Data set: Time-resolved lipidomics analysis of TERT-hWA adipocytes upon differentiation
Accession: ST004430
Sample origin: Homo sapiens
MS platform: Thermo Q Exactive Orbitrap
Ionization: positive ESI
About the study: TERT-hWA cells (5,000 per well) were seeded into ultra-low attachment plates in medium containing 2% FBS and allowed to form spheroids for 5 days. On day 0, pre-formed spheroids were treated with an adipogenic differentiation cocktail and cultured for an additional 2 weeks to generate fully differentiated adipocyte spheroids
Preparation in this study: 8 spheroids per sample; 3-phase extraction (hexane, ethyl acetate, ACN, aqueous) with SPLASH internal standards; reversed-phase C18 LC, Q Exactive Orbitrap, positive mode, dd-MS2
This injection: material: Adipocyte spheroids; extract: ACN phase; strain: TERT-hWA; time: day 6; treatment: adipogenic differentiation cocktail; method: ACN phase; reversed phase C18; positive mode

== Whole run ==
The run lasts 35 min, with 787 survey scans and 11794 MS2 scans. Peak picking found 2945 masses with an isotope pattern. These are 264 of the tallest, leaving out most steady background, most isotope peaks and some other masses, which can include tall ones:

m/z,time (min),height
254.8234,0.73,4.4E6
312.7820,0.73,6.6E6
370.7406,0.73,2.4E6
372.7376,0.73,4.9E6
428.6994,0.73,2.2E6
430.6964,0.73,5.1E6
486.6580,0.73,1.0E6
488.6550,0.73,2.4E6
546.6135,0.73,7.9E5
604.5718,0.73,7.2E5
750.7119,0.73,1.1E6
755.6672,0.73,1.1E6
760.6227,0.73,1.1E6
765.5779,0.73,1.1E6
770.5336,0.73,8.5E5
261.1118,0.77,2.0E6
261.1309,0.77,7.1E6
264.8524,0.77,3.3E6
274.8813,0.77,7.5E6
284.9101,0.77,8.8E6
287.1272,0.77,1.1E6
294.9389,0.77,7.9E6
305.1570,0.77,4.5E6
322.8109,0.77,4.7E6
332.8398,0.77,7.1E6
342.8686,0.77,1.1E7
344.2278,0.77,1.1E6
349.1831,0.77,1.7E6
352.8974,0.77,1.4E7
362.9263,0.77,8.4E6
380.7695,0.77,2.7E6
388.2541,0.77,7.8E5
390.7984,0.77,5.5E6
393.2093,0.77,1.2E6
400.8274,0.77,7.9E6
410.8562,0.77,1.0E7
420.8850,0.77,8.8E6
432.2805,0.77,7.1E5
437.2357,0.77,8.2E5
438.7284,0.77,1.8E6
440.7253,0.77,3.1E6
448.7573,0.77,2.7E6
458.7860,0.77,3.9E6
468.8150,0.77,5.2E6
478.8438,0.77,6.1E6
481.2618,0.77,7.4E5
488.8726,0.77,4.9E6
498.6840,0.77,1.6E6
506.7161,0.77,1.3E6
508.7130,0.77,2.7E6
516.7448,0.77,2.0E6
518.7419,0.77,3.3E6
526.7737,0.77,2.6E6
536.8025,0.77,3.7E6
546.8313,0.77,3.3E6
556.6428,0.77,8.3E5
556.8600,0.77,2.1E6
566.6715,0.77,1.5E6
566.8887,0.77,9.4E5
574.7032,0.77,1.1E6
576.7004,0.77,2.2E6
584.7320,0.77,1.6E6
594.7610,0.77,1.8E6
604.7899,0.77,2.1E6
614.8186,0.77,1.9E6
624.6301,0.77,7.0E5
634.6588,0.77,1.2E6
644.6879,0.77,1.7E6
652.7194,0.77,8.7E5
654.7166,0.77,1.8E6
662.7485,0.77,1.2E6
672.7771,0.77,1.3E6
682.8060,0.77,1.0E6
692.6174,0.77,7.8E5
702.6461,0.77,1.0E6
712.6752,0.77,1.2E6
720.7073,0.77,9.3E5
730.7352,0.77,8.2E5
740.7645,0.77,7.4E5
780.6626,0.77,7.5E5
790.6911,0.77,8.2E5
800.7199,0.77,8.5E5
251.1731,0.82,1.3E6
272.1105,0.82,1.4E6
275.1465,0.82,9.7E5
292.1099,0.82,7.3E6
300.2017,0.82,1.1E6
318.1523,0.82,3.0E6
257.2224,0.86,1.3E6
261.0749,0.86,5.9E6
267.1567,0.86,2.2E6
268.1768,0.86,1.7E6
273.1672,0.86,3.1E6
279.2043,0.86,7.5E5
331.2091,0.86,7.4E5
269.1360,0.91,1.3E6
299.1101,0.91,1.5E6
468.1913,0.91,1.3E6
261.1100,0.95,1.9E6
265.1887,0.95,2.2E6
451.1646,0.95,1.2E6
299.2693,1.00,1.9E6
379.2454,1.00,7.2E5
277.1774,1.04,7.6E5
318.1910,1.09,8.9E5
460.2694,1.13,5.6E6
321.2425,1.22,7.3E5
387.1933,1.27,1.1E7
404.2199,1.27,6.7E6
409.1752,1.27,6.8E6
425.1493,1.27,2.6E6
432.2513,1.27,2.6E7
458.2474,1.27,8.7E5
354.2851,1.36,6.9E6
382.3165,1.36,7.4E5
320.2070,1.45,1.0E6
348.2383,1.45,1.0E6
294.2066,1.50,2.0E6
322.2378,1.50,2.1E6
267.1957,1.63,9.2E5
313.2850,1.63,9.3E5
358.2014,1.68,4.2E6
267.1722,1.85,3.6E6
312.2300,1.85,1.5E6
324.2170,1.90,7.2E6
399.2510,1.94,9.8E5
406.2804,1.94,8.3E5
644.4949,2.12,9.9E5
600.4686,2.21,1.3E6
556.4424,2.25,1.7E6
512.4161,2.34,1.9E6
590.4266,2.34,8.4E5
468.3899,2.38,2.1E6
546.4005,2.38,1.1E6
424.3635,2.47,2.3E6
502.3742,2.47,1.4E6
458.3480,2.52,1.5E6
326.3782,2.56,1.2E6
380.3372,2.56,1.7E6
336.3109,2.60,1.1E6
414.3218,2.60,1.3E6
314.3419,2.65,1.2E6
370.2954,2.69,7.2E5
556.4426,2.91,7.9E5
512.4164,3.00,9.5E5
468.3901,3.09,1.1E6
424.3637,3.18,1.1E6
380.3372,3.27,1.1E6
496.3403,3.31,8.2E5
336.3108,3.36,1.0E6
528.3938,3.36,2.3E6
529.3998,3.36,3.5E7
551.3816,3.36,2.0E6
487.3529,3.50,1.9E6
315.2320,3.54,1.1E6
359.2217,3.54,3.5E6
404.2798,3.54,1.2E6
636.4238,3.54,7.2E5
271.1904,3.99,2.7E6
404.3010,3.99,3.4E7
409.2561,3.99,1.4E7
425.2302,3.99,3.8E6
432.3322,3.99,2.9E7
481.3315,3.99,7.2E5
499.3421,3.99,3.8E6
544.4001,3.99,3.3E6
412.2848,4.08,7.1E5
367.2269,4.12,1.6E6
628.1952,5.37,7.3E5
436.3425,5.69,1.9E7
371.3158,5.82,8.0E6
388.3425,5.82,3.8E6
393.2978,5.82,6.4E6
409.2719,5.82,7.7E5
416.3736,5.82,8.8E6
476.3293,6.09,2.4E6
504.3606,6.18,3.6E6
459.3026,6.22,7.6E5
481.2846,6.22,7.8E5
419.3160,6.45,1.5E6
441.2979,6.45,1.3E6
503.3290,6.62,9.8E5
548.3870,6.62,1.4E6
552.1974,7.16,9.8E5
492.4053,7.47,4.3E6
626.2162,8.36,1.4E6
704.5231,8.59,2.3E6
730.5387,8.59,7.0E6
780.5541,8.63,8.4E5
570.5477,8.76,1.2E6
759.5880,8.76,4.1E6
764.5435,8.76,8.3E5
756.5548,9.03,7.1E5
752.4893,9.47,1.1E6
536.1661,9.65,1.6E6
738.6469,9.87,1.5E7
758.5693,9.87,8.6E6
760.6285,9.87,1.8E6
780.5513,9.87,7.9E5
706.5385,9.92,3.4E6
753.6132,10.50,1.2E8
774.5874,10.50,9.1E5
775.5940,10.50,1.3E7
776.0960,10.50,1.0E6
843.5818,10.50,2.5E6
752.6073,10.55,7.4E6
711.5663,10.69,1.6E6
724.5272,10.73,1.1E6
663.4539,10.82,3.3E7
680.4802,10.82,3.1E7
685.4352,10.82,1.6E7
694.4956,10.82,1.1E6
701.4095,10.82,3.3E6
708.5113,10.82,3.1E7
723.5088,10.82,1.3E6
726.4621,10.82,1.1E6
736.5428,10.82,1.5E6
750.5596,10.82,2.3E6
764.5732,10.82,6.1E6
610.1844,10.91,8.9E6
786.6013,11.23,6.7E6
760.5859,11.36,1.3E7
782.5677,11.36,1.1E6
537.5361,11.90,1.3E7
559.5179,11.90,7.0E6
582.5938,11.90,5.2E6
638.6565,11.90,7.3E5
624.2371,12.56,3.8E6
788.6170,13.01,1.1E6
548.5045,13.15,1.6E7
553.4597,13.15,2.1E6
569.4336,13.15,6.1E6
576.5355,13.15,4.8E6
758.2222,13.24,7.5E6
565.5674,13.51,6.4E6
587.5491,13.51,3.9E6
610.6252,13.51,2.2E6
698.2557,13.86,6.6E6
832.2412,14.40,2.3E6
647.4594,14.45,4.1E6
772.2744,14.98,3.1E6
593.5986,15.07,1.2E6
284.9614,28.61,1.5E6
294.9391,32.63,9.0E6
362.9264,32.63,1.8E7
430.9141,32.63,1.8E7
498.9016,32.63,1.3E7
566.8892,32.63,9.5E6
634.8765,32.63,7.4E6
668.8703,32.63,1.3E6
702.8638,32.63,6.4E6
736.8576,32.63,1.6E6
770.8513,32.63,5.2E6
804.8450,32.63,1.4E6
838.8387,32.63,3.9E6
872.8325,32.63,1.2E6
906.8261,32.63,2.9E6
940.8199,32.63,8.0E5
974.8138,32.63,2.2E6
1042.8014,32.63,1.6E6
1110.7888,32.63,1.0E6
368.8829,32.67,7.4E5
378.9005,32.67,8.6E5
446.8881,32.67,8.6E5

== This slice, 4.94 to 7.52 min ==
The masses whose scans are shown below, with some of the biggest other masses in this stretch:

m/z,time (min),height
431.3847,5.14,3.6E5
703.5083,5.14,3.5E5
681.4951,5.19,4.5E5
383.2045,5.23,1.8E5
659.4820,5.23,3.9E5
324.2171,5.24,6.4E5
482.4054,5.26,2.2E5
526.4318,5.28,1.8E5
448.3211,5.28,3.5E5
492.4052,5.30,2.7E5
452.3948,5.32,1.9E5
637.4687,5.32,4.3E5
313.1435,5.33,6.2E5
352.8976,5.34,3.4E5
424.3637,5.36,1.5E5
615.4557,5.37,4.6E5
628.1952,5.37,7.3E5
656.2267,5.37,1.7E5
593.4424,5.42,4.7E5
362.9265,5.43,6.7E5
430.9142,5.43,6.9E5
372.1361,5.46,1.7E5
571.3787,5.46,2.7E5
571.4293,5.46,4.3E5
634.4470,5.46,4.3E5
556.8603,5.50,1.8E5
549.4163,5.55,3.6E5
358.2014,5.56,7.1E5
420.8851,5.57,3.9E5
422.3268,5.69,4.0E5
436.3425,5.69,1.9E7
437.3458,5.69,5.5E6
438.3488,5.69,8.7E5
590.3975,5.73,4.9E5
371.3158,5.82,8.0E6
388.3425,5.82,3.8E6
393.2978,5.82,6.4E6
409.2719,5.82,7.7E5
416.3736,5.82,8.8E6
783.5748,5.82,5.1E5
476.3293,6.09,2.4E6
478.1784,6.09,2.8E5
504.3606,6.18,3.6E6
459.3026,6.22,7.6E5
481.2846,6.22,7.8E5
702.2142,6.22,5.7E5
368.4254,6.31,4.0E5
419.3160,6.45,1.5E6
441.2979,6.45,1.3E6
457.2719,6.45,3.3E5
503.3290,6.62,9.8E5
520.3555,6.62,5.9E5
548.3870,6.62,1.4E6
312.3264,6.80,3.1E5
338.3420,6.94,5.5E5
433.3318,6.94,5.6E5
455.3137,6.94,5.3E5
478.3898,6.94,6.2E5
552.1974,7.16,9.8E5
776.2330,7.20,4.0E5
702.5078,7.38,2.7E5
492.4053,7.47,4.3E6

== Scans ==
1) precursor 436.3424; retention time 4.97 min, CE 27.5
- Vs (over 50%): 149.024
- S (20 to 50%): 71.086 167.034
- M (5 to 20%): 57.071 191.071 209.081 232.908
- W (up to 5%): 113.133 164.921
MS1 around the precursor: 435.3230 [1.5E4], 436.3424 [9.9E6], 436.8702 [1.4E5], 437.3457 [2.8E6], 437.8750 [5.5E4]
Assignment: C26H46NO4+; most likely C26H42O4 as [M+NH4]+. No structure assigned.
Fragment ions:
  209.081 C11H13O4+
  191.071 C11H11O3+
  167.034 C8H7O4+
  149.024 C8H5O3+
  71.086 C5H11+
  57.071 C4H9+
Candidates for C26H42O4 [M+NH4]+, with the chance of each:
  Dinonyl phthalate, CCCCCCCCCOC(=O)c1ccccc1C(=O)OCCCCCCCCC, p=11%
  Octyl decyl phthalate, CCCCCCCCCCOC(=O)c1ccccc1C(=O)OCCCCCCCC, p=5%
  1-O-heptyl 2-O-undecyl benzene-1,2-dicarboxylate, CCCCCCCCCCCOC(=O)c1ccccc1C(=O)OCCCCCCC, p=4%
  bis(2-ethylheptyl) benzene-1,2-dicarboxylate, CCCCCC(CC)COC(=O)c1ccccc1C(=O)OCC(CC)CCCCC, p=3%
  none of these, p=77%

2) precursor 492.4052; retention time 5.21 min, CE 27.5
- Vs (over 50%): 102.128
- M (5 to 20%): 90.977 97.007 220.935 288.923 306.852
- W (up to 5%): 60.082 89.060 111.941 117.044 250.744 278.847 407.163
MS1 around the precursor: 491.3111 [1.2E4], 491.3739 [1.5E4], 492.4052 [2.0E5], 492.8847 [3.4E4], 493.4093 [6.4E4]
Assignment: Best ion formula, uncertain: C30H54NO4+.
Fragment ions:
  102.128 C6H16N+

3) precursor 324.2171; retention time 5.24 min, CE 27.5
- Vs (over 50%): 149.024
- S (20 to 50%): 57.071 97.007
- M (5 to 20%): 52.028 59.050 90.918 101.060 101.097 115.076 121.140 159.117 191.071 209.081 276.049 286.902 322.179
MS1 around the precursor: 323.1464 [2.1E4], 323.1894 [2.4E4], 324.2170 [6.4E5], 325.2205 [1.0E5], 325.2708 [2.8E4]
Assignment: C18H30NO4+; most likely C18H26O4 as [M+NH4]+. No structure assigned. Class: Benzene and substituted derivatives.
Fragment ions:
  209.081 C11H13O4+ (loss of C7H17N)
  159.117 C12H15+ (loss of C6H15NO4)
  149.024 C8H5O3+
  115.076 C6H11O2+
  101.097 C6H13O+
  101.060 C5H9O2+
  59.050 C3H7O+
  57.071 C4H9+
Candidates for C18H26O4 [M+NH4]+, with the chance of each:
  2-O-heptyl 1-O-propyl benzene-1,2-dicarboxylate, CCCCCCCOC(=O)c1ccccc1C(=O)OCCC, p=16%
  CCCOC(=O)c1ccccc1C(=O)OC(C(C)C)C(C)C, p=6%
  4-O-heptyl 1-O-propyl benzene-1,4-dicarboxylate, CCCCCCCOC(=O)c1ccc(C(=O)OCCC)cc1, p=5%
  3-O-heptyl 1-O-propyl benzene-1,3-dicarboxylate, CCCCCCCOC(=O)c1cccc(C(=O)OCCC)c1, p=3%
  none of these, p=70%

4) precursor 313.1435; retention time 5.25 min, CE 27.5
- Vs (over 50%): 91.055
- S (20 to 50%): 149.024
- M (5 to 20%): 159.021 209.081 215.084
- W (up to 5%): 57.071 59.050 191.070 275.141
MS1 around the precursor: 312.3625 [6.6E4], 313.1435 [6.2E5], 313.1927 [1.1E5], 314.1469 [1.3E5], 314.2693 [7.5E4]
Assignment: [M+H]+ of C19H20O4; probably Benzyl butyl phthalate, CCCCOC(=O)c1ccccc1C(=O)OCc1ccccc1 or a near isomer.
Fragment ions:
  209.081 C11H13O4+ (loss of C8H8)
  149.024 C8H5O3+ (loss of C11H16O)
  91.055 C7H7+

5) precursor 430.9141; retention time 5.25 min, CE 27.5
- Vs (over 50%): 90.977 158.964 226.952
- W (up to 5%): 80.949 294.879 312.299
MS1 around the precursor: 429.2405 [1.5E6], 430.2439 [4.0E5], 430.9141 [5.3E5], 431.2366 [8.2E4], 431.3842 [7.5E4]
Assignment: Reads as salt cluster ion.

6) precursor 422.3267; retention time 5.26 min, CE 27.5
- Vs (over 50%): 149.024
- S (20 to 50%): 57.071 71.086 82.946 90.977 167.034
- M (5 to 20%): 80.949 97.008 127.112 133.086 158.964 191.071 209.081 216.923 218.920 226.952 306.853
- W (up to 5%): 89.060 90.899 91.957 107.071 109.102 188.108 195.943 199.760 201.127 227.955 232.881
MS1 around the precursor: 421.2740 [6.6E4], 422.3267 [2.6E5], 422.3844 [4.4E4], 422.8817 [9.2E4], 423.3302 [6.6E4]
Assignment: C25H44NO4+; most likely C25H40O4 as [M+NH4]+. No structure assigned. Class: Benzene and substituted derivatives.
Fragment ions:
  209.081 C11H13O4+
  191.071 C11H11O3+
  167.034 C8H7O4+
  149.024 C8H5O3+
  127.112 C8H15O+
  107.071 C4H11O3+
  71.086 C5H11+
  57.071 C4H9+
Candidates for C25H40O4 [M+NH4]+, with the chance of each:
  3-O-nonyl 1-O-octyl benzene-1,3-dicarboxylate, CCCCCCCCCOC(=O)c1cccc(C(=O)OCCCCCCCC)c1, p=4%
  1-O-propyl 3-O-tetradecyl benzene-1,3-dicarboxylate, CCCCCCCCCCCCCCOC(=O)c1cccc(C(=O)OCCC)c1, p=4%
  1-O-propyl 4-O-tetradecyl benzene-1,4-dicarboxylate, CCCCCCCCCCCCCCOC(=O)c1ccc(C(=O)OCCC)cc1, p=4%
  none of these, p=88%

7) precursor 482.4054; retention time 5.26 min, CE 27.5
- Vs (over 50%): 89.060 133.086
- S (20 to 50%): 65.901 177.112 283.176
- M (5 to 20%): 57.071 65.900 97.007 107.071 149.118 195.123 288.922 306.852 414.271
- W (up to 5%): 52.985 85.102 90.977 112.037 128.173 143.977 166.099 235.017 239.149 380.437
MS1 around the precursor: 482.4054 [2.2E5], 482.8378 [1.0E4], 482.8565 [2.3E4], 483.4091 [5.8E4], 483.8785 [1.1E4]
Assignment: C25H56NO7+; most likely C25H52O7 as [M+NH4]+. No structure assigned.
Fragment ions:
  283.176 C12H27O7+ (loss of C13H29N)
  239.149 C10H23O6+
  195.123 C8H19O5+
  149.118 C7H17O3+
  107.071 C4H11O3+
  57.071 C4H9+
Candidates for C25H52O7 [M+NH4]+, with the chance of each:
  CCCCCCCCCCCCCOCCOCCOCCOCCOCCOCCO, p=27%
  CCCCCCCCCCCC(C)OCCOCCOCCOCCOCCOCCO (in silico), p=8%
  none of these, p=65%

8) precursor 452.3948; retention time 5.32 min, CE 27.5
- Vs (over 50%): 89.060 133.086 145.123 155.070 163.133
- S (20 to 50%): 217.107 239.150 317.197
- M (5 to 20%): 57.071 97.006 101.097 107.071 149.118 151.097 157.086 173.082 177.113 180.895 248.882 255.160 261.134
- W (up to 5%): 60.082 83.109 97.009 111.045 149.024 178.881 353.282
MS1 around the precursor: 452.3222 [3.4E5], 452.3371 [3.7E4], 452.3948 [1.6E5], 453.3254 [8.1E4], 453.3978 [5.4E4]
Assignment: C24H54NO6+; most likely C24H50O6 as [M+NH4]+. No structure assigned. The spectrum may be mixed.
Fragment ions:
  239.150 C10H23O6+
  173.082 C8H13O4+
  163.133 C8H19O3+
  157.086 C8H13O3+
  155.070 C8H11O3+
  151.097 C6H15O4+
  149.118 C7H17O3+
  145.123 C8H17O2+
  111.045 C6H7O2+
  107.071 C4H11O3+
  101.097 C6H13O+
  57.071 C4H9+
Candidates for C24H50O6 [M+NH4]+, with the chance of each:
  CCCCCCCCCCCCCCOCCOCCOCCOCCOCCO, p=19%
  CCCCCCCCCCOCCOCCOCCOCCOCCOCCCC, p=9%
  none of these, p=72%

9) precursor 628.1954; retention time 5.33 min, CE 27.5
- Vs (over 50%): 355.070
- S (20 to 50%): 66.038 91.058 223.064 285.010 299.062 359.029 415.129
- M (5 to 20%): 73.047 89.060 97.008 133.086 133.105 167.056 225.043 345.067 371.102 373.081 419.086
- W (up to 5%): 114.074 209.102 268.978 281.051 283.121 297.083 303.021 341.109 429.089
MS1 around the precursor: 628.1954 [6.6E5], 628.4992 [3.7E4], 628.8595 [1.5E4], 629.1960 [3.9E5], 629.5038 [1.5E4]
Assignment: Reads as siloxane background ion.

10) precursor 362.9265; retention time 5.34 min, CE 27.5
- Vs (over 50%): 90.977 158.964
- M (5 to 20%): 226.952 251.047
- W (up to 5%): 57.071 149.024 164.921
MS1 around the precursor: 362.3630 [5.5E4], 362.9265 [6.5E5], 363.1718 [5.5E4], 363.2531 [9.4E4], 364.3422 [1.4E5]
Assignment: Reads as salt cluster ion.

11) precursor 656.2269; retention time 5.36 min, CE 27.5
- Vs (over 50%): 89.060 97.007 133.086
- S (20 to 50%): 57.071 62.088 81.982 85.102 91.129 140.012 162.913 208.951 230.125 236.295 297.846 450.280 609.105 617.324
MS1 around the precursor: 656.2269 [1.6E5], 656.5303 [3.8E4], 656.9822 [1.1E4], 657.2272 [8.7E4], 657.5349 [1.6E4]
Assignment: Small ions: 133.086 C6H13O3+, 89.060 C4H9O2+. Possible markers: 133.086 (polyethylene glycol unit), 89.060 (polyethylene glycol unit).

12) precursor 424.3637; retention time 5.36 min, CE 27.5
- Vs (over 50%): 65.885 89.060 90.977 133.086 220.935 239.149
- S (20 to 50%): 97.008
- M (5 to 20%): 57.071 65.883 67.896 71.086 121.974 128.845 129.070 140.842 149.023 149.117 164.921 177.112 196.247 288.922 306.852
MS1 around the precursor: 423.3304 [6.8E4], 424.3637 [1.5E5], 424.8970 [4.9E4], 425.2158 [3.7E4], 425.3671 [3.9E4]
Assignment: The ion is C22H50NO6+. Some main peaks are unassigned, so the spectrum may be mixed.

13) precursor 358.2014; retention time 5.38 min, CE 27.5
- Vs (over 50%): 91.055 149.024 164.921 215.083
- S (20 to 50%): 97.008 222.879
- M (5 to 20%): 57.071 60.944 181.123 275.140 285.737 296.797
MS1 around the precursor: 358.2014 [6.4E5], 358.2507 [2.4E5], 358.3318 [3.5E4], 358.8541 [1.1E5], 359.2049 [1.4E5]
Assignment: Best ion formula, uncertain: C21H28NO4+. This scan alone may not settle the call. Some main peaks are unassigned, so the spectrum may be mixed.

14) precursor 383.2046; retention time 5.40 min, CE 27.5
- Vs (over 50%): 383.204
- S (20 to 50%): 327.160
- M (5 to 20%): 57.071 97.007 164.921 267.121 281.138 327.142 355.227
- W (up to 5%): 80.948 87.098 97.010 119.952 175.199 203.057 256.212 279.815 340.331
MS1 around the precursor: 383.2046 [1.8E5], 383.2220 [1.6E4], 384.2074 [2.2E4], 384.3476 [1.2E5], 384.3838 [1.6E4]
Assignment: The ion is C18H32NaO7+.

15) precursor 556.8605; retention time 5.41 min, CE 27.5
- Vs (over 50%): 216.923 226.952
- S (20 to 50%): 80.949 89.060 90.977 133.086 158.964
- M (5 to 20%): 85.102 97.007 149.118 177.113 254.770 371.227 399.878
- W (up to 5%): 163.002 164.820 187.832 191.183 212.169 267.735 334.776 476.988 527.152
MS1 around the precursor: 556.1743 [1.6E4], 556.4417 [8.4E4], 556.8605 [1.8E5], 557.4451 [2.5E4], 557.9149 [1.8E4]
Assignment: Reads as inorganic or metal-containing ion.

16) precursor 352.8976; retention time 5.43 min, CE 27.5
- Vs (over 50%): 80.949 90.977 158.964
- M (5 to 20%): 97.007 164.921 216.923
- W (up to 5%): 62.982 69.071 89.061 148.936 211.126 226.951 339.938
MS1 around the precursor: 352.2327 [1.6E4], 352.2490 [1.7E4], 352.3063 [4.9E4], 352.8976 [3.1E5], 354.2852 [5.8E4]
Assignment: Reads as inorganic or metal-containing ion.

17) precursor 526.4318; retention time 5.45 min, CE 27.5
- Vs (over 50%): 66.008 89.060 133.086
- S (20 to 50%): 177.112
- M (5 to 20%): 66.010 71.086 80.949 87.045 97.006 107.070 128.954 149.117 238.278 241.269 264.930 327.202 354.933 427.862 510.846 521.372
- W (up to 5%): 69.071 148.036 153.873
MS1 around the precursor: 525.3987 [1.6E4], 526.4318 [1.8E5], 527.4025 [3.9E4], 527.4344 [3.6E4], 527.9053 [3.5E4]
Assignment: C27H60NO8+; most likely C27H56O8 as [M+NH4]+. No structure assigned.
Fragment ions:
  327.202 C14H31O8+ (loss of C13H29N)
  149.117 C7H17O3+
  107.070 C4H11O3+
  87.045 C4H7O2+
  71.086 C5H11+
  69.071 C5H9+
Candidates for C27H56O8 [M+NH4]+, with the chance of each:
  CCCCCCCCCCCCCOCCOCCOCCOCCOCCOCCOCCO, p=27%
  CC(C)CCCCCCCCCCOCCOCCOCCOCCOCCOCCOCCO, p=7%
  CCCCCCCCCCCC(C)OCCOCCOCCOCCOCCOCCOCCO (in silico), p=4%
  none of these, p=62%

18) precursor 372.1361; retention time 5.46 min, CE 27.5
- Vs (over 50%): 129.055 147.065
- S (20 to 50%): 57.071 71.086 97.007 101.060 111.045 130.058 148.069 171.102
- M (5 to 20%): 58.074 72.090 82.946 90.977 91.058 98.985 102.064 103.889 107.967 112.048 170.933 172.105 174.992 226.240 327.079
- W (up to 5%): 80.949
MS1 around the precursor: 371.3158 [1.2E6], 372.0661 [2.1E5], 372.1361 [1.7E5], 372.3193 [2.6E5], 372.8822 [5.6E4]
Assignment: Ranked ion formulas (unconfirmed): C19H19FN3O4+ 0.94. Top candidate: [M+H]+ of C19H18FN3O4. If C19H19FN3O4+: peaks explained: 327.079 C17H12FN2O4+, 171.102 C9H15O3+, 147.065 C6H11O4+, 129.055 C6H9O3+, 101.060 C5H9O2+, 71.086 C5H11+, 57.071 C4H9+. The spectrum may be mixed.

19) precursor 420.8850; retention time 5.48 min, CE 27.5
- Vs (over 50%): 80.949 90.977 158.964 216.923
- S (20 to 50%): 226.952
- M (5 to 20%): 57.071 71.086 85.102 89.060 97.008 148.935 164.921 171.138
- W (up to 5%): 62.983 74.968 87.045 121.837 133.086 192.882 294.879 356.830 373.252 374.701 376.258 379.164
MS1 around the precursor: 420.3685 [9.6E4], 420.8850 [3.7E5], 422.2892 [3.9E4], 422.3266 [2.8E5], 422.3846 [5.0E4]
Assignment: Reads as inorganic or metal-containing ion.

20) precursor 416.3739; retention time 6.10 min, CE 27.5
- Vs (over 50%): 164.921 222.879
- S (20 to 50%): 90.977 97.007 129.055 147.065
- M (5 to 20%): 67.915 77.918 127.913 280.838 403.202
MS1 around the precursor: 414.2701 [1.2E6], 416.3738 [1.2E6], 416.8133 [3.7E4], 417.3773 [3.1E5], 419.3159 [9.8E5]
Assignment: Best ion formula, uncertain: C24H50NO4+. This scan alone may not settle the call. Some main peaks are unassigned, so the spectrum may be mixed.

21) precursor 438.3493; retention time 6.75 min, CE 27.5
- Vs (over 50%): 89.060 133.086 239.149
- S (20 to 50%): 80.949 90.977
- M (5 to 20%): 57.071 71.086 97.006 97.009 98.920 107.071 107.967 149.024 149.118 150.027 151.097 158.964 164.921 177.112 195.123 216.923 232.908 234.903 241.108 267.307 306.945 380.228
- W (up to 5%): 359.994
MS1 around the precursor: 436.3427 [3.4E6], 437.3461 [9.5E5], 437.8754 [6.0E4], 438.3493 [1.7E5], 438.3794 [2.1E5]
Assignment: Tentatively Diisononyl phthalate, CC(C)CCCCCCOC(=O)c1ccccc1C(=O)OCCCCCCC(C)C or a related isomer (C26H42O4, [M+NH4]+). What was isolated is the M+2 isotope of that ion. The spectrum may be mixed.

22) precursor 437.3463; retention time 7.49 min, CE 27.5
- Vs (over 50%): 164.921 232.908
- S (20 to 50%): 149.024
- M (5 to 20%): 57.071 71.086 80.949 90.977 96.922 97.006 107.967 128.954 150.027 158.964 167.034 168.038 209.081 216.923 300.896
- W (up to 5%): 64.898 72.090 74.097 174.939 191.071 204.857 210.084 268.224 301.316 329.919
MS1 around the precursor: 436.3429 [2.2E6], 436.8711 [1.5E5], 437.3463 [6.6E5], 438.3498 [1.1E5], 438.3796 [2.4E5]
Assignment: The ion is C26H46NO4+. What was isolated is the M+1 isotope of that ion.

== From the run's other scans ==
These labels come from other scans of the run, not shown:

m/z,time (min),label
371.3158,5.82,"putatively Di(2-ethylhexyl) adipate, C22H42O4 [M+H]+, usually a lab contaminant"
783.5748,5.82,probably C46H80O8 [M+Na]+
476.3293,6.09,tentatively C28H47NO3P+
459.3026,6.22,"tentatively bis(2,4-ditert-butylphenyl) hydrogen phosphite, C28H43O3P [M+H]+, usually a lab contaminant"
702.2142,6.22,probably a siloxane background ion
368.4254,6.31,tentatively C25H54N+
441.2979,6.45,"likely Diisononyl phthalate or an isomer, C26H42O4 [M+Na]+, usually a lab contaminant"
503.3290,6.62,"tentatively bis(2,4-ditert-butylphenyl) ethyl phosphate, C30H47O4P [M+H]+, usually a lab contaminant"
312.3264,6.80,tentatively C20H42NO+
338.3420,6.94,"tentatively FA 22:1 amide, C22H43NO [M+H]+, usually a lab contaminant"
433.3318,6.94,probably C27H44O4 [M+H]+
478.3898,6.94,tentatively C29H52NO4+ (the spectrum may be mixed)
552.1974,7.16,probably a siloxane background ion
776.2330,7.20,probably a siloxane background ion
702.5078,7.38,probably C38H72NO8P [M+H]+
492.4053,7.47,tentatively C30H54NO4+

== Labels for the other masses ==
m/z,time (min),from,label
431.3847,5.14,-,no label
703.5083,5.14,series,"probably a PEG-type polymer or detergent, in a series with steps of C2H4O"
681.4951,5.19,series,"probably a PEG-type polymer or detergent, in a series with steps of C2H4O"
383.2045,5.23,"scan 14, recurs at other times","probably C18H32NaO7+ (perhaps background, or a peak's tail)"
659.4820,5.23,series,"probably a PEG-type polymer or detergent, in a series with steps of C2H4O"
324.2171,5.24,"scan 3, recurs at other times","probably C18H26O4 [M+NH4]+ (perhaps background, or a peak's tail)"
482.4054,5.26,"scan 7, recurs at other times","probably C25H52O7 [M+NH4]+ (perhaps background, or a peak's tail)"
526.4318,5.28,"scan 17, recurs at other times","probably C27H56O8 [M+NH4]+ (perhaps background, or a peak's tail)"
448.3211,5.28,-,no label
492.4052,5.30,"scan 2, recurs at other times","tentatively C30H54NO4+ (perhaps background, or a peak's tail)"
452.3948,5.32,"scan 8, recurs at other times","probably C24H50O6 [M+NH4]+ (the spectrum may be mixed) (perhaps background, or a peak's tail)"
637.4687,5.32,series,"probably a PEG-type polymer or detergent, in a series with steps of C2H4O"
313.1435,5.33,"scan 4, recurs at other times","likely Benzyl butyl phthalate or an isomer, C19H20O4 [M+H]+, usually a lab contaminant (perhaps background, or a peak's tail)"
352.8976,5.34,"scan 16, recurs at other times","probably an inorganic or metal-containing ion (perhaps background, or a peak's tail)"
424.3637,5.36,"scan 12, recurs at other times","probably C22H50NO6+ (the spectrum may be mixed) (perhaps background, or a peak's tail)"
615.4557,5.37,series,"probably a PEG-type polymer or detergent, in a series with steps of C2H4O"
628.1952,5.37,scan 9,probably a siloxane background ion
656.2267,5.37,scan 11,no label
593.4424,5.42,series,"probably a PEG-type polymer or detergent, in a series with steps of C2H4O"
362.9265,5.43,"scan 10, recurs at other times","probably a salt cluster ion (perhaps background, or a peak's tail)"
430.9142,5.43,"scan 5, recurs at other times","probably a salt cluster ion (perhaps background, or a peak's tail)"
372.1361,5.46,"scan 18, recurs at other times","no label (perhaps background, or a peak's tail)"
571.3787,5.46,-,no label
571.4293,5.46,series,"probably a PEG-type polymer or detergent, in a series with steps of C2H4O"
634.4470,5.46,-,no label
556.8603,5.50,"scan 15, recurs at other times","probably an inorganic or metal-containing ion (perhaps background, or a peak's tail)"
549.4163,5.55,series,"probably a PEG-type polymer or detergent, in a series with steps of C2H4O"
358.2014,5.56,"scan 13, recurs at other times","tentatively C21H28NO4+ (the spectrum may be mixed) (perhaps background, or a peak's tail)"
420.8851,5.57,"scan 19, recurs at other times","probably an inorganic or metal-containing ion (perhaps background, or a peak's tail)"
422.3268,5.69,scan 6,probably C25H40O4 [M+NH4]+
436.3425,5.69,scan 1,probably C26H42O4 [M+NH4]+
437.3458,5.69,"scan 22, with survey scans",probably an isotope peak of 436.3425
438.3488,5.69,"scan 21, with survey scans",probably an isotope peak of 436.3425
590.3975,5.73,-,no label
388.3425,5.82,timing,"probably [M+NH4]+ of the molecule that gives 371.3158 (putatively Di(2-ethylhexyl) adipate), usually a lab contaminant"
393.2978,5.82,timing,"probably [M+Na]+ of the molecule that gives 371.3158 (putatively Di(2-ethylhexyl) adipate), usually a lab contaminant"
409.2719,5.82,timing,"probably [M+K]+ of the molecule that gives 371.3158 (putatively Di(2-ethylhexyl) adipate), usually a lab contaminant"
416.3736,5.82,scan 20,tentatively C24H50NO4+ (the spectrum may be mixed)
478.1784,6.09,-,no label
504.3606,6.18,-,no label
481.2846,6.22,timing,"probably [M+Na]+ of the molecule that gives 459.3026 (C28H43O3P), usually a lab contaminant"
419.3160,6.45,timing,"probably [M+H]+ of the molecule that gives 441.2979 (likely Diisononyl phthalate or an isomer), usually a lab contaminant"
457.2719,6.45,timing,"probably [M+K]+ of the molecule that gives 441.2979 (likely Diisononyl phthalate or an isomer), usually a lab contaminant"
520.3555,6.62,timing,"probably [M+NH4]+ of the molecule that gives 503.3290 (tentatively bis(2,4-ditert-butylphenyl) ethyl phosphate), usually a lab contaminant"
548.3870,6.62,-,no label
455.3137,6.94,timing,probably [M+Na]+ of the molecule that gives 433.3318 (C27H44O4)

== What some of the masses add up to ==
- At 5.82 min, 4 masses probably come from one molecule, putatively Di(2-ethylhexyl) adipate (C22H42O4), usually a lab contaminant: 371.3158 [M+H]+, 393.2978 [M+Na]+, 388.3425 [M+NH4]+ and 409.2719 [M+K]+.
- At 6.22 min, 2 masses probably come from one molecule, tentatively bis(2,4-ditert-butylphenyl) hydrogen phosphite (C28H43O3P), usually a lab contaminant: 459.3026 [M+H]+ and 481.2846 [M+Na]+.
- At 6.45 min, 3 masses probably come from one molecule, likely Diisononyl phthalate or an isomer (C26H42O4), usually a lab contaminant: 441.2979 [M+Na]+, 419.3160 [M+H]+ and 457.2719 [M+K]+.
- At 6.62 min, 2 masses probably come from one molecule, tentatively bis(2,4-ditert-butylphenyl) ethyl phosphate (C30H47O4P), usually a lab contaminant: 503.3290 [M+H]+ and 520.3555 [M+NH4]+.
- At 6.94 min, 2 masses probably come from one molecule, C27H44O4: 433.3318 [M+H]+ and 455.3137 [M+Na]+.